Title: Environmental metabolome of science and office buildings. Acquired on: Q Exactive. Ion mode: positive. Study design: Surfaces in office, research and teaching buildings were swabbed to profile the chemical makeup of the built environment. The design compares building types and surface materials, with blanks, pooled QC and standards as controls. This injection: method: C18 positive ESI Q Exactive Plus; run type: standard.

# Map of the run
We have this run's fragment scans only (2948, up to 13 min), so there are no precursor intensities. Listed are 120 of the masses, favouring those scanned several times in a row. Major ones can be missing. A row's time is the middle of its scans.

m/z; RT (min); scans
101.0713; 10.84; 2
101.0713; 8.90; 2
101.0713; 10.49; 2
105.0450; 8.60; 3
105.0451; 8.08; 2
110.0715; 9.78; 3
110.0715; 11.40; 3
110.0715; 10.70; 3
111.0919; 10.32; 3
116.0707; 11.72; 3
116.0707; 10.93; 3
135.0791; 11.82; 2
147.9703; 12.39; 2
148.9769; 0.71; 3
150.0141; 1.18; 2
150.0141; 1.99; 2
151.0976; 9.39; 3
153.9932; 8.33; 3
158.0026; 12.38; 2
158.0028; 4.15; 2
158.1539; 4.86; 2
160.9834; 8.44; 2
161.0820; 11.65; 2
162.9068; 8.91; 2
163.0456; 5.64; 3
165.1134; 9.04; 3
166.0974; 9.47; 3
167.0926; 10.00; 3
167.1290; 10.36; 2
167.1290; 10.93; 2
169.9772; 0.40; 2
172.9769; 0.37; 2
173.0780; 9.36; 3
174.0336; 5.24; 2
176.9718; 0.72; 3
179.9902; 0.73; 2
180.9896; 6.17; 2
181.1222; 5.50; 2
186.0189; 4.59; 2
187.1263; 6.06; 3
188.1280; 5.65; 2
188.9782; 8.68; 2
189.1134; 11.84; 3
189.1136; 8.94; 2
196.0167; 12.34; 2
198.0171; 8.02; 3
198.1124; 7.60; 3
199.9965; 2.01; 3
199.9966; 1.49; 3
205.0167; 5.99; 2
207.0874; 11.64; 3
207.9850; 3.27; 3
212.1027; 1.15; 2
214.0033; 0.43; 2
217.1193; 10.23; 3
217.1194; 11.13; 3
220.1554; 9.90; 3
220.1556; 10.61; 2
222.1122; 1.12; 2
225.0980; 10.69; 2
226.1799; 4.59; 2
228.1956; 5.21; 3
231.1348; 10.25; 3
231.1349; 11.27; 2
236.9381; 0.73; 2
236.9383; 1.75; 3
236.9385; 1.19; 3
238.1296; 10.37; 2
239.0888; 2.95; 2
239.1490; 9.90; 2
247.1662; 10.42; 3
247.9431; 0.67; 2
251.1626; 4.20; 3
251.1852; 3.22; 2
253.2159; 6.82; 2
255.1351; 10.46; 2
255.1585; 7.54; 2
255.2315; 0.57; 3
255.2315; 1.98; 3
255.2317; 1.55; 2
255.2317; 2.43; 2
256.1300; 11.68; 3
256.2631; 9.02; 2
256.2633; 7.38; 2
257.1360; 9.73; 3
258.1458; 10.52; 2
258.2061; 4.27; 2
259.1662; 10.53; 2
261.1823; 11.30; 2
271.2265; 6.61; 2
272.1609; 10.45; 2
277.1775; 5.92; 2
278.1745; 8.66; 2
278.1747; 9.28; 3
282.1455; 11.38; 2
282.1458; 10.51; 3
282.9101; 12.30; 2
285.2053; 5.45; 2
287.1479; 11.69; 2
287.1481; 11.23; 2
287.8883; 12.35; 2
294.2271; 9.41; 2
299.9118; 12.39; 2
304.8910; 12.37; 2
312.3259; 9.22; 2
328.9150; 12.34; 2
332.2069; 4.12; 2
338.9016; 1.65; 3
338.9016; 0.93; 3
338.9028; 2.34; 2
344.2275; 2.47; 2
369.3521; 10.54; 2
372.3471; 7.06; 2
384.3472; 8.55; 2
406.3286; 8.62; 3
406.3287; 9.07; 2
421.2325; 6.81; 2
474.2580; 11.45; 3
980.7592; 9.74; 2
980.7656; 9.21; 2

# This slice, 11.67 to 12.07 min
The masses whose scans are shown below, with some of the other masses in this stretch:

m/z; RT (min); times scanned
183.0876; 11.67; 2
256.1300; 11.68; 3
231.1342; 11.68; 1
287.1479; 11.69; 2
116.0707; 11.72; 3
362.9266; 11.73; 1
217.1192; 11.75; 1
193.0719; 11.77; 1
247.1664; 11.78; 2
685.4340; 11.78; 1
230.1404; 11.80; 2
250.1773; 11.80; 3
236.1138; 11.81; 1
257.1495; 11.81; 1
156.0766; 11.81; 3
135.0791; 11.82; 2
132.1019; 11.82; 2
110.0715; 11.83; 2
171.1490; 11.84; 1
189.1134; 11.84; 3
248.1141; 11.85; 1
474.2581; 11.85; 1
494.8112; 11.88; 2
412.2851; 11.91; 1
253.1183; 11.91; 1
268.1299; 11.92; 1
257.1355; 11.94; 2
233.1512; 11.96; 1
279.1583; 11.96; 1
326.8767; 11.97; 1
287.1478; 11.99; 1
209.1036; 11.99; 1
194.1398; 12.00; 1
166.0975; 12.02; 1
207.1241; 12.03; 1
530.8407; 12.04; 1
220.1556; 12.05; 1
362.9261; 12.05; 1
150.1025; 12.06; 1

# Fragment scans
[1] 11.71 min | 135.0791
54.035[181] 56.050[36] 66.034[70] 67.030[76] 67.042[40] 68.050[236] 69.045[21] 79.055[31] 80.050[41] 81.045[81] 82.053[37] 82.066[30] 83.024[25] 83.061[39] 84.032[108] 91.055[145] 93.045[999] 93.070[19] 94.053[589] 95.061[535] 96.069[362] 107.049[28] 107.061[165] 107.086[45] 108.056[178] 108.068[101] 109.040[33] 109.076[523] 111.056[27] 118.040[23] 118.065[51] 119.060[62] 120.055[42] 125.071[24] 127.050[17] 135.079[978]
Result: Losses from the precursor: HCN to 108.068. Low-mass fragments fit 119.060 C7H7N2+, 108.056 C5H6N3+, 107.061 C6H7N2+, 95.061 C5H7N2+, 93.045 C5H5N2+, 91.055 C7H7+, 81.045 C4H5N2+, 68.050 C4H6N+, 67.030 C3H3N2+, 66.034 C4H4N+.

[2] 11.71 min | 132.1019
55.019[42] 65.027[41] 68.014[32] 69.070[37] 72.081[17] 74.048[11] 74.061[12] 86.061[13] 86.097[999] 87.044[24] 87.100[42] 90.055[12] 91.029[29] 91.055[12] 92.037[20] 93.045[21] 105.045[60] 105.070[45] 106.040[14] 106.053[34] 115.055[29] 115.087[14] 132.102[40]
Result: Tentatively Leucine, CC(C)CC(N)C(=O)O or a related isomer (C6H13NO2, [M+H]+). Estimated probability 0.52.
Assigned peaks: 55.019 C3H3O+; 86.097 C5H12N+ loss of CH2O2; 132.102 C6H14NO2+ precursor

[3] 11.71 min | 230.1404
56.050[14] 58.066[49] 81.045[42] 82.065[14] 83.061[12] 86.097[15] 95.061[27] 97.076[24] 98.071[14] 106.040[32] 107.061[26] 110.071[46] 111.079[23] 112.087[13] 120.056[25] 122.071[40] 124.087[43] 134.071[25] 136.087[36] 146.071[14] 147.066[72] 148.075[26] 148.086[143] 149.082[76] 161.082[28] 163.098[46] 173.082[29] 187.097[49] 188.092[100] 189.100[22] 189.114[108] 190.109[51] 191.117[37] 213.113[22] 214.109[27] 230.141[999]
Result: Ion formula probably C12H16N5+. Another ion of the same compound would help confirm this. Estimated probability 0.84.
Assigned peaks: 56.050 C3H6N+ loss of C9H10N4; 58.066 C3H8N+ loss of C9H8N4; 81.045 C4H5N2+ loss of C8H11N3; 82.065 C5H8N+ loss of C7H8N4; 83.061 C4H7N2+ loss of C8H9N3; 86.097 C5H12N+ loss of C7H4N4; 95.061 C5H7N2+ loss of C7H9N3; 97.076 C5H9N2+ loss of C7H7N3; 98.071 C4H8N3+ loss of C8H8N2; 106.040 C5H4N3+ loss of C7H12N2; 107.061 C6H7N2+ loss of C6H9N3; 110.071 C5H8N3+ loss of C7H8N2; 112.087 C5H10N3+ loss of C7H6N2; 120.056 C6H6N3+ loss of C6H10N2; 122.071 C6H8N3+ loss of C6H8N2; 124.087 C6H10N3+ loss of C6H6N2; 134.071 C7H8N3+ loss of C5H8N2; 136.087 C7H10N3+ loss of C5H6N2; 146.071 C8H8N3+ loss of C4H8N2; 147.066 C7H7N4+ loss of C5H9N; 148.075 C7H8N4+•; 148.086 C8H10N3+ loss of C4H6N2; 149.082 C7H9N4+ loss of C5H7N; 161.082 C8H9N4+ loss of C4H7N; 163.098 C8H11N4+ loss of C4H5N; 173.082 C9H9N4+ loss of C3H7N; 187.097 C10H11N4+ loss of C2H5N; 189.114 C10H13N4+ loss of C2H3N; 190.109 C9H12N5+ loss of C3H4; 191.117 C9H13N5+•; 214.109 C11H12N5+ loss of CH4; 230.141 C12H16N5+ precursor

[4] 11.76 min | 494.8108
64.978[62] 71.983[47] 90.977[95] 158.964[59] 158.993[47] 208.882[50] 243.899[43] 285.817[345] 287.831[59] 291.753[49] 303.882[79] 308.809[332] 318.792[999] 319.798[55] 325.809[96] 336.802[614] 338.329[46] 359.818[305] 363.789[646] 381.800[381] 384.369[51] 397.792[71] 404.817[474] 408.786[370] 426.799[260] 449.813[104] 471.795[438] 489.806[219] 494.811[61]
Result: Likely inorganic or metal-containing ion. Estimated probability 0.80.

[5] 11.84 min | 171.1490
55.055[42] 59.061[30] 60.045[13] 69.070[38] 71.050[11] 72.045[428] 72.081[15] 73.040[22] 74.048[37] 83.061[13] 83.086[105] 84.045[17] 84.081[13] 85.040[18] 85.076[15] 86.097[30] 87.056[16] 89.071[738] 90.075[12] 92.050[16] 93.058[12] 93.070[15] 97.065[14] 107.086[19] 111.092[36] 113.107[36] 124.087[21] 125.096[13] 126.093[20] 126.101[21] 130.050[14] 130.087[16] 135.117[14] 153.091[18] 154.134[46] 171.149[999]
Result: Ion C9H19N2O+, likely [M+H]+ of C9H18N2O; structure open. Estimated probability 0.87.
Assigned peaks: 55.055 C4H7+ loss of C5H12N2O; 59.061 C2H7N2+ loss of C7H12O; 69.070 C5H9+ loss of C4H10N2O; 72.045 C3H6NO+ loss of C6H13N; 83.086 C6H11+ loss of C3H8N2O; 86.097 C5H12N+ loss of C4H7NO; 89.071 C3H9N2O+ loss of C6H10; 111.092 C6H11N2+ loss of C3H8O; 113.107 C6H13N2+ loss of C3H6O; 171.149 C9H19N2O+ precursor
Possible structures for C9H18N2O [M+H]+ (probability): 3-Cyclohexyl-1,1-dimethylurea, CN(C)C(=O)NC1CCCCC1: 0.27; something else: 0.73

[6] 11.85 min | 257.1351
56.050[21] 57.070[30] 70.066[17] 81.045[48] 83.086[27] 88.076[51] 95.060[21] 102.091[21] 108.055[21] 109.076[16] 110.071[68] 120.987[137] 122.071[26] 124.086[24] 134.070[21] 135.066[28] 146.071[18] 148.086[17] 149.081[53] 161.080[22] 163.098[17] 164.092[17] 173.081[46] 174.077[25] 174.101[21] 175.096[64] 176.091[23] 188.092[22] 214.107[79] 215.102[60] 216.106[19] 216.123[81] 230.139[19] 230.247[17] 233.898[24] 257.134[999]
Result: Low-mass fragments fit 135.066 C5H11O4+, 109.076 C6H9N2+, 88.076 C4H10NO+, 83.086 C6H11+, 57.070 C4H9+, 56.050 C3H6N+.

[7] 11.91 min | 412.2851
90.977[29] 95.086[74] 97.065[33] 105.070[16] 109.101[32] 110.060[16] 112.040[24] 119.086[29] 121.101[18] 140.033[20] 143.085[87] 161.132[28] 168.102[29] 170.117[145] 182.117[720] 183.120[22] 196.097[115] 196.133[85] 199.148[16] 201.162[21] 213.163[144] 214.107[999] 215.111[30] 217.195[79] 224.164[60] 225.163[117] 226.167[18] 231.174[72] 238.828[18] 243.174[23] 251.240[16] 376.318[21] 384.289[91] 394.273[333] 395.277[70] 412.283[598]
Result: Low-mass fragments fit 143.085 C11H11+, 95.086 C7H11+.

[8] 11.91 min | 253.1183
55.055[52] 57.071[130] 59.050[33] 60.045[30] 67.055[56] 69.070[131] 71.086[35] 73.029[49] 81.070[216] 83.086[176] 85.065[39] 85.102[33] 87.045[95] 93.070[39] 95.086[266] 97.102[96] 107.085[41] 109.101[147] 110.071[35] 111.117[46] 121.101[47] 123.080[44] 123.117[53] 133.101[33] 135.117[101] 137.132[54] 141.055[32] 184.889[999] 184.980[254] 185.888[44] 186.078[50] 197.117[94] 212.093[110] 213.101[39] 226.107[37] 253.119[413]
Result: Ion formula probably C12H17N2O4+. This spectrum alone may not be enough to confirm it. Estimated probability 0.78.
Assigned peaks: 55.055 C4H7+ loss of C8H10N2O4; 57.071 C4H9+ loss of C8H8N2O4; 67.055 C5H7+ loss of C7H10N2O4; 69.070 C5H9+ loss of C7H8N2O4; 73.029 C3H5O2+ loss of C9H12N2O2; 81.070 C6H9+ loss of C6H8N2O4; 83.086 C6H11+ loss of C6H6N2O4; 87.045 C4H7O2+ loss of C8H10N2O2; 95.086 C7H11+ loss of C5H6N2O4; 97.102 C7H13+ loss of C5H4N2O4; 107.085 C8H11+ loss of C4H6N2O4; 109.101 C8H13+ loss of C4H4N2O4; 111.117 C8H15+ loss of C4H2N2O4; 121.101 C9H13+ loss of C3H4N2O4; 123.080 C8H11O+ loss of C4H6N2O3; 123.117 C9H15+ loss of C3H2N2O4; 135.117 C10H15+ loss of C2H2N2O4; 137.132 C10H17+ loss of C2N2O4; 197.117 C11H17O3+ loss of CN2O; 212.093 C10H14NO4+ loss of C2H3N; 253.119 C12H17N2O4+ precursor

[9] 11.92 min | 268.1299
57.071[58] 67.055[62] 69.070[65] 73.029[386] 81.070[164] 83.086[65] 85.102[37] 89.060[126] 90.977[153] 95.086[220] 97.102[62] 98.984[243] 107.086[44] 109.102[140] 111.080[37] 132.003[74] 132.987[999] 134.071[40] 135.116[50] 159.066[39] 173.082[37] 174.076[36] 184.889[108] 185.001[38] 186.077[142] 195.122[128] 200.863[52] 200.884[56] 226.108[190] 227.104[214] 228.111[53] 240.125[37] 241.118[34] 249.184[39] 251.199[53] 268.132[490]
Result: Low-mass fragments fit 109.102 C8H13+, 97.102 C7H13+, 95.086 C7H11+, 89.060 C4H9O2+, 83.086 C6H11+, 81.070 C6H9+, 73.029 C3H5O2+, 69.070 C5H9+, 67.055 C5H7+.

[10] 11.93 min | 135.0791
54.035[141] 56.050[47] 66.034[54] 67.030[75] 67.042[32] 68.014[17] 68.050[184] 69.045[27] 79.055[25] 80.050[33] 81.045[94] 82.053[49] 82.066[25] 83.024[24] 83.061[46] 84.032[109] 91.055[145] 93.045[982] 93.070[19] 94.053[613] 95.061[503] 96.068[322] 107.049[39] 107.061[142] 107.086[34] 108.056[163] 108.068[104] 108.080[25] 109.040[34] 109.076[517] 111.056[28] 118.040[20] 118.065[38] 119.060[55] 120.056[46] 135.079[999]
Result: Losses from the precursor: HCN to 108.068. Low-mass fragments fit 119.060 C7H7N2+, 108.056 C5H6N3+, 107.061 C6H7N2+, 95.061 C5H7N2+, 93.045 C5H5N2+, 91.055 C7H7+, 81.045 C4H5N2+, 68.050 C4H6N+, 67.030 C3H3N2+, 66.034 C4H4N+.

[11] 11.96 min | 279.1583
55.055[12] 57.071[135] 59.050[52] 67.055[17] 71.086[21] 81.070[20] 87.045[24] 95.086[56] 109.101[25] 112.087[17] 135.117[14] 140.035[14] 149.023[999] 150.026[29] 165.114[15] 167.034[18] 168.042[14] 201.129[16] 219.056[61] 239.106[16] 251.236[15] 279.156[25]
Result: Tentatively Dibutyl phthalate, CCCCOC(=O)c1ccccc1C(=O)OCCCC or a related isomer (C16H22O4, [M+H]+). Estimated probability 0.66.
Assigned peaks: 57.071 C4H9+; 59.050 C3H7O+; 95.086 C7H11+ loss of C9H12O4; 149.023 C8H5O3+ loss of C8H18O; 279.156 C16H23O4+ precursor

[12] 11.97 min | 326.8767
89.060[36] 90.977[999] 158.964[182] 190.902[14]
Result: Likely inorganic or metal-containing ion. Estimated probability 0.80.

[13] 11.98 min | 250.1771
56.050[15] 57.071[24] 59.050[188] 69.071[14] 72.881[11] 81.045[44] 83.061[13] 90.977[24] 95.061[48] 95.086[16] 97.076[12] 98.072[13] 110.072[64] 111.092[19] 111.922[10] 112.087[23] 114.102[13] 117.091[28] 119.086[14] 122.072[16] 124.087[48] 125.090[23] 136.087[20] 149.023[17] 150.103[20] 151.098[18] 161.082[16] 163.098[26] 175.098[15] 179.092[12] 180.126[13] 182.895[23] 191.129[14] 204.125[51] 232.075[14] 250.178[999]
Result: Low-mass fragments fit 161.082 C8H9N4+, 117.091 C6H13O2+, 114.102 C5H12N3+, 95.086 C7H11+, 59.050 C3H7O+, 57.071 C4H9+, 56.050 C3H6N+.

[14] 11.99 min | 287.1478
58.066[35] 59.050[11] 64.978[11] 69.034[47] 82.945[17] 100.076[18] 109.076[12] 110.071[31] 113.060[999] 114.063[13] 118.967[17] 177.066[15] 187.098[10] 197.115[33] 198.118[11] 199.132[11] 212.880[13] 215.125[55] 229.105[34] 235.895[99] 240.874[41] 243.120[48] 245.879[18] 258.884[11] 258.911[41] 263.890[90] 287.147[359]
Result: Tentatively C=C(C)C(=O)OCCOCCOCCOC(=O)C(=C)C or a related isomer (C14H22O6, [M+H]+). Estimated probability 0.51.
Assigned peaks: 69.034 C4H5O+; 113.060 C6H9O2+ loss of C8H14O4; 287.147 C14H23O6+ precursor
Possible structures for C14H22O6 [M+H]+ (probability): C=C(C)C(=O)OCCOCCOCCOC(=O)C(=C)C: 0.41; something else: 0.59

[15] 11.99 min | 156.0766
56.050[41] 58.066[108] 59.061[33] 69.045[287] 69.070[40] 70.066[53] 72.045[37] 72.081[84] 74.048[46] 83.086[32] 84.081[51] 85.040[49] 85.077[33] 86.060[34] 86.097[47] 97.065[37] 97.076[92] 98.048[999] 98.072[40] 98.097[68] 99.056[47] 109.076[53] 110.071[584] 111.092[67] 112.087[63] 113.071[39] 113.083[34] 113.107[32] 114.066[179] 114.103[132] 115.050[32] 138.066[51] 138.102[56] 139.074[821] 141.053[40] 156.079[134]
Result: [M+H]+ of C6H9N3O2, probably histidine, NC(Cc1c[nH]cn1)C(=O)O. Estimated probability 0.76.
Assigned peaks: 56.050 C3H6N+ loss of C3H4N2O2; 58.066 C3H8N+ loss of C3H2N2O2; 69.045 C3H5N2+ loss of C3H5NO2; 69.070 C5H9+ loss of CHN3O2; 70.066 C4H8N+ loss of C2H2N2O2; 72.081 C4H10N+ loss of C2N2O2; 84.081 C5H10N+ loss of CN2O2; 85.040 C3H5N2O+ loss of C3H5NO; 97.076 C5H9N2+ loss of CHNO2; 99.056 C4H7N2O+ loss of C2H3NO; 110.071 C5H8N3+ histidine immonium; 112.087 C5H10N3+ loss of CO2; 114.066 C4H8N3O+ loss of C2H2O; 138.066 C6H8N3O+ loss of H2O; 139.074 C6H9N3O+•
Possible structures for C6H9N3O2 [M+H]+ (probability): histidine, NC(Cc1c[nH]cn1)C(=O)O: 0.76; something else: 0.24

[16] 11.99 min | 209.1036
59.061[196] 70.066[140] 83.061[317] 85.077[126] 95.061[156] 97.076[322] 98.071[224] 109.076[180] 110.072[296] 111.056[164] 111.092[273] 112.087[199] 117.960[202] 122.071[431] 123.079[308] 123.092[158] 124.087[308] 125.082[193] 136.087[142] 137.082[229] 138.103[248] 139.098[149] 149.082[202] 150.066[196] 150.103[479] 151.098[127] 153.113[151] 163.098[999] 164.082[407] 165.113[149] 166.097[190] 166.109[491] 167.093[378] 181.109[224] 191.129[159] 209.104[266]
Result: Ion formula probably C9H13N4O2+. Estimated probability 0.78.
Assigned peaks: 59.061 C2H7N2+ loss of C7H6N2O2; 70.066 C4H8N+ loss of C5H5N3O2; 83.061 C4H7N2+ loss of C5H6N2O2; 85.077 C4H9N2+ loss of C5H4N2O2; 95.061 C5H7N2+ loss of C4H6N2O2; 97.076 C5H9N2+ loss of C4H4N2O2; 98.071 C4H8N3+ loss of C5H5NO2; 109.076 C6H9N2+ loss of C3H4N2O2; 110.072 C5H8N3+ loss of C4H5NO2; 111.056 C5H7N2O+ loss of C4H6N2O; 111.092 C6H11N2+ loss of C3H2N2O2; 112.087 C5H10N3+ loss of C4H3NO2; 122.071 C6H8N3+ loss of C3H5NO2; 123.079 C6H9N3+•; 123.092 C7H11N2+ loss of C2H2N2O2; 124.087 C6H10N3+ loss of C3H3NO2; 125.082 C5H9N4+ loss of C4H4O2; 136.087 C7H10N3+ loss of C2H3NO2; 137.082 C6H9N4+ loss of C3H4O2; 138.103 C7H12N3+ loss of C2HNO2; 139.098 C6H11N4+ loss of C3H2O2; 149.082 C7H9N4+ loss of C2H4O2; 150.066 C7H8N3O+ loss of C2H5NO; 150.103 C8H12N3+ loss of CHNO2; 151.098 C7H11N4+ loss of C2H2O2; 153.113 C7H13N4+ loss of C2O2; 163.098 C8H11N4+ loss of CH2O2; 164.082 C8H10N3O+ loss of CH3NO; 165.113 C8H13N4+ loss of CO2; 166.097 C8H12N3O+ loss of HNCO; 167.093 C7H11N4O+ loss of C2H2O; 181.109 C8H13N4O+ loss of CO; 209.104 C9H13N4O2+ precursor

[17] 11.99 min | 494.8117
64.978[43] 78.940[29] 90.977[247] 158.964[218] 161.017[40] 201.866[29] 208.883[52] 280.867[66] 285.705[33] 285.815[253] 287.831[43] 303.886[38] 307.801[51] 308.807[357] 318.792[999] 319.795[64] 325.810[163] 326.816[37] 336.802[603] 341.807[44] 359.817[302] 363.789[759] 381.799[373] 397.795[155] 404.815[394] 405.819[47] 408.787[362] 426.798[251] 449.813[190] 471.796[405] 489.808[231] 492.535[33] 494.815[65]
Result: Likely inorganic or metal-containing ion. Estimated probability 0.80.

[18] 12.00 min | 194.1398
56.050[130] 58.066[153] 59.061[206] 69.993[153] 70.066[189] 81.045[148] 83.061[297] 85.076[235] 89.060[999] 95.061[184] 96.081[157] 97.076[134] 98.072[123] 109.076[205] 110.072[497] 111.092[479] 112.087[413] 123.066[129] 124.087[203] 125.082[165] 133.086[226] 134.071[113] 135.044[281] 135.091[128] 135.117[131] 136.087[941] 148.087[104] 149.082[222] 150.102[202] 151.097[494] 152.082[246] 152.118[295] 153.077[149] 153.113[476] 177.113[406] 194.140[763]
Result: Ion formula probably C9H16N5+. Estimated probability 0.81.
Assigned peaks: 56.050 C3H6N+ loss of C6H10N4; 58.066 C3H8N+ loss of C6H8N4; 59.061 C2H7N2+ loss of C7H9N3; 70.066 C4H8N+ loss of C5H8N4; 81.045 C4H5N2+ loss of C5H11N3; 83.061 C4H7N2+ loss of C5H9N3; 85.076 C4H9N2+ loss of C5H7N3; 95.061 C5H7N2+ loss of C4H9N3; 96.081 C6H10N+ loss of C3H6N4; 97.076 C5H9N2+ loss of C4H7N3; 98.072 C4H8N3+ loss of C5H8N2; 109.076 C6H9N2+ loss of C3H7N3; 110.072 C5H8N3+ loss of C4H8N2; 111.092 C6H11N2+ loss of C3H5N3; 112.087 C5H10N3+ loss of C4H6N2; 123.066 C5H7N4+ loss of C4H9N; 124.087 C6H10N3+ loss of C3H6N2; 125.082 C5H9N4+ loss of C4H7N; 134.071 C7H8N3+ loss of C2H8N2; 135.091 C8H11N2+ loss of CH5N3; 136.087 C7H10N3+ loss of C2H6N2; 148.087 C8H10N3+ loss of CH6N2; 149.082 C7H9N4+ loss of C2H7N; 150.102 C8H12N3+ loss of CH4N2; 151.097 C7H11N4+ loss of C2H5N; 152.118 C8H14N3+ loss of CH2N2; 153.113 C7H13N4+ loss of C2H3N; 194.140 C9H16N5+ precursor

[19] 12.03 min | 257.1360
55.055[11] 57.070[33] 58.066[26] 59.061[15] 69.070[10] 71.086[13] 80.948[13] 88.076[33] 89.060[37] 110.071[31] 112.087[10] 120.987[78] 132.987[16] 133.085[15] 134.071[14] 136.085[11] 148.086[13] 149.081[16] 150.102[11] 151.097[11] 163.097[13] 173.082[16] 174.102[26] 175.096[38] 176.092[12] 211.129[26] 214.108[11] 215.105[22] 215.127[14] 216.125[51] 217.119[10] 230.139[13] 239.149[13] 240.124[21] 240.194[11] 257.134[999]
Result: Losses from the precursor: C2H2O to 215.127. Low-mass fragments fit 163.097 C7H15O4+, 151.097 C6H15O4+, 149.081 C6H13O4+, 134.071 C7H8N3+, 112.087 C5H10N3+, 110.071 C5H8N3+, 89.060 C4H9O2+, 88.076 C4H10NO+, 71.086 C5H11+, 69.070 C5H9+, 59.061 C2H7N2+, 58.066 C3H8N+, 57.070 C4H9+, 55.055 C4H7+.

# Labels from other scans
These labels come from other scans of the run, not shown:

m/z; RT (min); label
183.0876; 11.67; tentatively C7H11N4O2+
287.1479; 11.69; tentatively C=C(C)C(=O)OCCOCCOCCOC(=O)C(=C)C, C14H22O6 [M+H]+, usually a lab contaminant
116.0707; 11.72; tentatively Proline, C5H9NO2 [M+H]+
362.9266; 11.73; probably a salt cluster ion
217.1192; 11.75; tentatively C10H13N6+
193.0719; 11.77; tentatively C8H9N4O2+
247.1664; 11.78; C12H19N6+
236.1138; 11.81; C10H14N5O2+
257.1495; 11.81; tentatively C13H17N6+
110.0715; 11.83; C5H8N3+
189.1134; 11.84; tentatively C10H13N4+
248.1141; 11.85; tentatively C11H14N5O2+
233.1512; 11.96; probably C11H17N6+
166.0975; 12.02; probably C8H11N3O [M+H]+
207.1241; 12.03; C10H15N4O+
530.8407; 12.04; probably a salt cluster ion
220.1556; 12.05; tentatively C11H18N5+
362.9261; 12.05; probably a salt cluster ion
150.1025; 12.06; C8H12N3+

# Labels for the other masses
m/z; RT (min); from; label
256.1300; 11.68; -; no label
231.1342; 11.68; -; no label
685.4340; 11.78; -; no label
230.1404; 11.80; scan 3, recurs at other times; tentatively C12H16N5+ (perhaps background, or a peak's tail)
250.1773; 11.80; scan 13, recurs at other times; no label (perhaps background, or a peak's tail)
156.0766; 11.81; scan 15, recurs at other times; likely histidine, C6H9N3O2 [M+H]+ (perhaps background, or a peak's tail)
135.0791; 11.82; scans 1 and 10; no label
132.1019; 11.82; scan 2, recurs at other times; tentatively Leucine or an isomer, C6H13NO2 [M+H]+ (perhaps background, or a peak's tail)
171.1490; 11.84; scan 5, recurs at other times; probably C9H18N2O [M+H]+ (perhaps background, or a peak's tail)
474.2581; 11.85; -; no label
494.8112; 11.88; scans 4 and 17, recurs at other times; probably an inorganic or metal-containing ion (perhaps background, or a peak's tail)
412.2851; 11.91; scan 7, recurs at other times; no label (perhaps background, or a peak's tail)
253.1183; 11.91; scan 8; tentatively C12H17N2O4+
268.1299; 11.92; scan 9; no label
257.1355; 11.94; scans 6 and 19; no label
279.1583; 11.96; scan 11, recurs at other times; tentatively Dibutyl phthalate or an isomer, C16H22O4 [M+H]+, usually a lab contaminant (perhaps background, or a peak's tail)
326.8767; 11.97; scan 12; probably an inorganic or metal-containing ion
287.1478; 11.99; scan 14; tentatively C=C(C)C(=O)OCCOCCOCCOC(=O)C(=C)C or an isomer, C14H22O6 [M+H]+, usually a lab contaminant
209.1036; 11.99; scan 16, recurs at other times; tentatively C9H13N4O2+ (perhaps background, or a peak's tail)
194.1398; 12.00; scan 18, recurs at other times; tentatively C9H16N5+ (perhaps background, or a peak's tail)